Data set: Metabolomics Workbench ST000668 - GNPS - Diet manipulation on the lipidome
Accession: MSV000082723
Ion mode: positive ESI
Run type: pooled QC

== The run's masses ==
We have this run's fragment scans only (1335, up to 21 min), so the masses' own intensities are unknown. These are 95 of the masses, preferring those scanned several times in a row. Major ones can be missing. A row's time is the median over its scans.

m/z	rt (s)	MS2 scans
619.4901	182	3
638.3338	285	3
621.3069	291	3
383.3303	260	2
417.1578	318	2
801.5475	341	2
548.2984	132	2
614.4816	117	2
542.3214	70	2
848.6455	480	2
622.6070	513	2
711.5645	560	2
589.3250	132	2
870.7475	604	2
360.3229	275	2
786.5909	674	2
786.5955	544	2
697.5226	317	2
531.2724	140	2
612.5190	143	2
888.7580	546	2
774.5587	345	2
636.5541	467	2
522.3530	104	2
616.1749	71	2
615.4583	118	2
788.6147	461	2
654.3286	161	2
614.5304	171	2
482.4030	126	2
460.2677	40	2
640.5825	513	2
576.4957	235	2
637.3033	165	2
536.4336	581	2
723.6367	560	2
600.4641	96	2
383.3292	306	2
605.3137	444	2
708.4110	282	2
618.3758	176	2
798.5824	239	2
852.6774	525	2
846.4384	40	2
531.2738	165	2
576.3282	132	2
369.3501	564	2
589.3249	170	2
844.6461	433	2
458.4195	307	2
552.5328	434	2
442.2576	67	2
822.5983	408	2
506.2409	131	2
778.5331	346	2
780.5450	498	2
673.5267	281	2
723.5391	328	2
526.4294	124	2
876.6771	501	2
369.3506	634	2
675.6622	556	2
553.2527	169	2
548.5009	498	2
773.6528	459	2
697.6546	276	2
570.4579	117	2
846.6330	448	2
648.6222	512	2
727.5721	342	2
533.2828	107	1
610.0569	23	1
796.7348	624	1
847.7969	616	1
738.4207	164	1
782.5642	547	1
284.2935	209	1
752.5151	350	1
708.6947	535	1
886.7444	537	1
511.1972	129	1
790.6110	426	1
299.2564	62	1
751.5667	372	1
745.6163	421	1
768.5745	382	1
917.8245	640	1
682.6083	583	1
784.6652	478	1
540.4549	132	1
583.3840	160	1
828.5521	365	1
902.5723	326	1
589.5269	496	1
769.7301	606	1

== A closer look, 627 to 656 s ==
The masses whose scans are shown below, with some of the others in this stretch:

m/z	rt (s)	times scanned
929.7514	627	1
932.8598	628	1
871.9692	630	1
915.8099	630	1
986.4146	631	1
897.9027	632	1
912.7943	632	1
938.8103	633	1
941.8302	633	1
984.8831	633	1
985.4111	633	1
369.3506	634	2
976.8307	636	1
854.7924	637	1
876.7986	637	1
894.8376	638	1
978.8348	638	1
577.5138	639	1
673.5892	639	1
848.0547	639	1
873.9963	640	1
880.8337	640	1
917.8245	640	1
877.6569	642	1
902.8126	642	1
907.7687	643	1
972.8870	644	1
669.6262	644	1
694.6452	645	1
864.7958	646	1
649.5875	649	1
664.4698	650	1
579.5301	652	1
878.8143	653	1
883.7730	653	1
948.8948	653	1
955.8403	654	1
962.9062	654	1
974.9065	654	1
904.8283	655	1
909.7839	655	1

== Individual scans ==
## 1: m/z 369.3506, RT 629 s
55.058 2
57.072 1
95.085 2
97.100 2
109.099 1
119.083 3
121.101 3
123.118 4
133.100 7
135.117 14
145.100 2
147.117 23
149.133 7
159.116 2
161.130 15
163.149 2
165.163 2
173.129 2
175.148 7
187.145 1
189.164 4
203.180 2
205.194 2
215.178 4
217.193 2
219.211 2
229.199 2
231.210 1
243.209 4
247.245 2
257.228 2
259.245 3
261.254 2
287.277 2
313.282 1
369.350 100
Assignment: Tentatively Cholesterol, CC(C)CCCC(C)C1CCC2C3CC=C4CC(O)CCC4(C)C3CCC12C (C27H46O, [M+H-H2O]+). Class: Steroids and steroid derivatives.
Structure candidates for C27H46O [M+H-H2O]+, most likely first:
  60% Cholesterol, CC(C)CCCC(C)C1CCC2C3CC=C4CC(O)CCC4(C)C3CCC12C
  40% something else
Peaks:
  369.350 C27H45+ precursor
  257.228 C19H29+
  243.209 C18H27+
  231.210 C17H27+
  219.211 C16H27+
  215.178 C16H23+
  205.194 C15H25+
  203.180 C15H23+
  189.164 C14H21+
  175.148 C13H19+
  165.163 C12H21+
  163.149 C12H19+
  159.116 C12H15+
  149.133 C11H17+
  147.117 C11H15+
  145.100 C11H13+
  135.117 C10H15+
  133.100 C10H13+
  121.101 C9H13+
  97.100 C7H13+
  95.085 C7H11+

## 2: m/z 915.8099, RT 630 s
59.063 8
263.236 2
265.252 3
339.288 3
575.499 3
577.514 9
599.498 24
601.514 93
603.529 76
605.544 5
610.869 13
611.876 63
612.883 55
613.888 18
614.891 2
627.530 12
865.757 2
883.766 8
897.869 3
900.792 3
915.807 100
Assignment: Ion formula probably C57H107N2O6+. Another ion of the same compound would help confirm this.
Peaks:
  915.807 C57H107N2O6+ precursor
  605.544 C34H73N2O6+
  603.529 C34H71N2O6+
  599.498 C34H67N2O6+

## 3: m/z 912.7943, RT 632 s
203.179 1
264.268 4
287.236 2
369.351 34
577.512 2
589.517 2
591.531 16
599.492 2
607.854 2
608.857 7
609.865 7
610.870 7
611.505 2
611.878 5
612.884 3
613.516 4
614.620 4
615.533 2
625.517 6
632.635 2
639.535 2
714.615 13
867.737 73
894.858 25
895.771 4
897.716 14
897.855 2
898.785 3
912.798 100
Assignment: triacylglycerol; TG 55:5; C58H102O6; [M+NH4]+.
Peaks:
  912.798 C58H106NO6+ precursor
  895.771 C58H103O6+ (NH3 lost)
  867.737 C56H99O6+ (C2H7N lost)
  714.615 C46H82O5+•
  625.517 C41H69O4+
  614.620 C42H80NO+
  613.516 C40H69O4+
  591.531 C38H71O4+
  369.351 C27H45+
  264.268 C18H34N+

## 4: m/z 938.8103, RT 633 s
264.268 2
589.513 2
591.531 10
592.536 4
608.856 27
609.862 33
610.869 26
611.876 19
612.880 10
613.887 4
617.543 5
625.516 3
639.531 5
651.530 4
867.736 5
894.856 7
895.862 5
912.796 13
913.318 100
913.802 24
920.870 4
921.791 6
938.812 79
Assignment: Ion formula probably C60H108NO6+. Some main peaks are unassigned, so the spectrum may be mixed.

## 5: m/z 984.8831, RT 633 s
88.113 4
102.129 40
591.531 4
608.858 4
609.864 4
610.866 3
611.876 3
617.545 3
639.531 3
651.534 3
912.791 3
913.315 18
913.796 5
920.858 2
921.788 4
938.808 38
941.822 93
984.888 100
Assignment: Ion formula probably C63H118NO6+. A better scan would help confirm this. Some main peaks are unassigned, so the spectrum may be mixed.

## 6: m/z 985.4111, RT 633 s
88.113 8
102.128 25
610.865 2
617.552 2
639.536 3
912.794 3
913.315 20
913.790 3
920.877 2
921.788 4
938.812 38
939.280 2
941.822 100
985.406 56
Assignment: Fragments with one fitting formula: 102.128 C6H16N+, 88.113 C5H14N+.

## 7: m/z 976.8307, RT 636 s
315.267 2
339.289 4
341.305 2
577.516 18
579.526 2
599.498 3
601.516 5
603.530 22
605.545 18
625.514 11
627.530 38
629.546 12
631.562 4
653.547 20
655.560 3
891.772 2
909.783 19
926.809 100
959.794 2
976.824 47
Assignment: The ion is C63H110NO6+. Class: Glycerolipids.
Peaks:
  976.824 C63H110NO6+ precursor
  909.783 C59H105O6+ (C4H5N lost)
  653.547 C43H73O4+
  629.546 C41H73O4+
  627.530 C41H71O4+
  605.545 C39H73O4+
  603.530 C39H71O4+
  601.516 C39H69O4+
  577.516 C37H69O4+

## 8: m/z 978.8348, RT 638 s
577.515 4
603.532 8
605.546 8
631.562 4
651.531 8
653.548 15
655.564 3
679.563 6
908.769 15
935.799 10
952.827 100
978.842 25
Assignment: Ion formula probably C63H110NO6+. What was isolated is the M+2 isotope of that ion.

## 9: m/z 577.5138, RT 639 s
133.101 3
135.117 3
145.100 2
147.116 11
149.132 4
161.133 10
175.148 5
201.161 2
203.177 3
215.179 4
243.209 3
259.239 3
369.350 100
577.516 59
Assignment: Fragments with one fitting formula: 161.133 C12H17+, 147.116 C11H15+.

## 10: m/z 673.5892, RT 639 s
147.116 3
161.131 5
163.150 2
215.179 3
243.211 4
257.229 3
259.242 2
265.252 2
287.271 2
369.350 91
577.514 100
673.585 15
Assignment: Ion formula probably C47H77O2+.

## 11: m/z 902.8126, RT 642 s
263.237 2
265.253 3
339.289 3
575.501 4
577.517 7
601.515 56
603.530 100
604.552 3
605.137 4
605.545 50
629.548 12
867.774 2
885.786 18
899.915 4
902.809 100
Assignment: Level 3: TG 54:3 | C57H104O6 | [M+NH4]+.
Peaks:
  902.809 C57H108NO6+ precursor
  885.786 C57H105O6+ (NH3 lost)
  629.548 C41H73O4+
  603.530 C39H71O4+
  601.515 C39H69O4+
  577.517 C37H69O4+

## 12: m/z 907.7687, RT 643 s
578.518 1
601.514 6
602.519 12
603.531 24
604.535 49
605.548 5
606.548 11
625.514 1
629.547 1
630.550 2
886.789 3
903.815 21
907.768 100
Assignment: Appears at about the same time as scan 11, and the two masses fit one molecule, C57H104O6, as [M+NH4]+ there and [M+Na]+ here. That would make the ion C57H104NaO6+.

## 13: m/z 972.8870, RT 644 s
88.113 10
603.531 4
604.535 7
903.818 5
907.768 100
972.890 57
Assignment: Ion formula probably C62H118NO6+. Some main peaks are unassigned, so the spectrum may be mixed.

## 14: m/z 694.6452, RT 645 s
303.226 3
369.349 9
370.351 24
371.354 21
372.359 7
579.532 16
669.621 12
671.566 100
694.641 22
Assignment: The ion is C47H84NO2+. Some main peaks are unassigned, so the spectrum may be mixed.

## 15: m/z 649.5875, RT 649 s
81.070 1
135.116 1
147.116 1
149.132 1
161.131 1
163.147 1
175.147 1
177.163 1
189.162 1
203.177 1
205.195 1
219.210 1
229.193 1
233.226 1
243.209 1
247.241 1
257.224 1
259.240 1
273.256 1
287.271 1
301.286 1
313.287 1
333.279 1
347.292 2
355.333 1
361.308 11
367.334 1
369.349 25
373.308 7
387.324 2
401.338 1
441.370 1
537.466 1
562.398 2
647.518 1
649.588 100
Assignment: A weak lead: CE 18:2, C45H76O2, [M+H]+.
Peaks:
  649.588 C45H77O2+ precursor
  441.370 C30H49O2+
  387.324 C26H43O2+
  373.308 C25H41O2+
  369.349 C27H45+
  361.308 C24H41O2+
  347.292 C23H39O2+
  243.209 C18H27+

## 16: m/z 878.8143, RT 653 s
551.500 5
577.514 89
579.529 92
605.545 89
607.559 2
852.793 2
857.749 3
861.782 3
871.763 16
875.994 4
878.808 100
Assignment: [M+NH4]+ of TG 52:1, C55H104O6 (rule-based lipid annotation).
Peaks:
  878.808 C55H108NO6+ precursor
  551.500 C35H67O4+

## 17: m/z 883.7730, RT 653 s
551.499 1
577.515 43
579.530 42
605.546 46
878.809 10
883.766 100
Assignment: Elutes with scan 16, and the two masses fit one molecule, C55H104O6, as [M+NH4]+ there and [M+Na]+ here. That would make the ion C55H104NaO6+.

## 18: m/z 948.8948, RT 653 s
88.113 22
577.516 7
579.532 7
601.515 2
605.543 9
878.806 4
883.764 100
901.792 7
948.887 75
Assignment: The ion is C60H118NO6+. A better scan would help confirm this. Some main peaks are unassigned, so the spectrum may be mixed.

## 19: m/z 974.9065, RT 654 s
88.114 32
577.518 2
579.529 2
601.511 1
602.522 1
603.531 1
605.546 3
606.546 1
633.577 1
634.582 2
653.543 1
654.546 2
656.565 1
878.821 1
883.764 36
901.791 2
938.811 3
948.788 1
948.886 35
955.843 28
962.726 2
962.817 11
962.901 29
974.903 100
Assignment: Ion formula probably C62H120NO6+. A better scan would help confirm this. Some main peaks are unassigned, so the spectrum may be mixed.

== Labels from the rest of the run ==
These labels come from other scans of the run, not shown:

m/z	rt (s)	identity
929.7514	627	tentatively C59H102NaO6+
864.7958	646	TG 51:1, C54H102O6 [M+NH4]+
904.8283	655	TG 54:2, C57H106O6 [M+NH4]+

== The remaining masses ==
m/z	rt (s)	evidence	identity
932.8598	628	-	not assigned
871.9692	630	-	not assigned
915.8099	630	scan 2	tentatively C57H107N2O6+
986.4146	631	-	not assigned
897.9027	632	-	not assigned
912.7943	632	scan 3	TG 55:5, C58H102O6 [M+NH4]+
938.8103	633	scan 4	tentatively C60H108NO6+ (the spectrum may be mixed)
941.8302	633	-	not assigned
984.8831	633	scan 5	tentatively C63H118NO6+ (the spectrum may be mixed)
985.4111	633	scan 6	not assigned
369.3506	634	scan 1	tentatively Cholesterol, C27H46O [M+H-H2O]+
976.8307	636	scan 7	C63H110NO6+
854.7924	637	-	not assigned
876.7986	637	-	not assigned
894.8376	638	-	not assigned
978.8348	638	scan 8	perhaps an isotope peak of C63H110NO6+
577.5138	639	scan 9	not assigned
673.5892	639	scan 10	tentatively C47H77O2+
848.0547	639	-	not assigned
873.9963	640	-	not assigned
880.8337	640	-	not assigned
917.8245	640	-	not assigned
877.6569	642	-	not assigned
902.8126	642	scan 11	TG 54:3, C57H104O6 [M+NH4]+
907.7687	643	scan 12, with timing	probably [M+Na]+ of the molecule that gives 902.8126 (TG 54:3)
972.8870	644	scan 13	tentatively C62H118NO6+ (the spectrum may be mixed)
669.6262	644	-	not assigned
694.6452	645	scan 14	probably C47H84NO2+ (the spectrum may be mixed)
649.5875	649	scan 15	tentatively CE 18:2, C45H76O2 [M+H]+
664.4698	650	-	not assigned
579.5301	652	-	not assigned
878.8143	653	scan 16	TG 52:1, C55H104O6 [M+NH4]+
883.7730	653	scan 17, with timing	probably [M+Na]+ of the molecule that gives 878.8143 (TG 52:1)
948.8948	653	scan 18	probably C60H118NO6+ (the spectrum may be mixed)
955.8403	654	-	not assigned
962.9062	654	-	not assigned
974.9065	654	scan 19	tentatively C62H120NO6+ (the spectrum may be mixed)
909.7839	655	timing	probably [M+Na]+ of the molecule that gives 904.8283 (TG 54:2)

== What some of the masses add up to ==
- At 642 s, 2 masses probably come from one molecule, TG 54:3 (C57H104O6): 902.8126 [M+NH4]+ and 907.7687 [M+Na]+.
- At 653 s, 2 masses probably come from one molecule, TG 52:1 (C55H104O6): 878.8143 [M+NH4]+ and 883.7730 [M+Na]+.
- At 655 s, 2 masses probably come from one molecule, TG 54:2 (C57H106O6): 904.8283 [M+NH4]+ and 909.7839 [M+Na]+.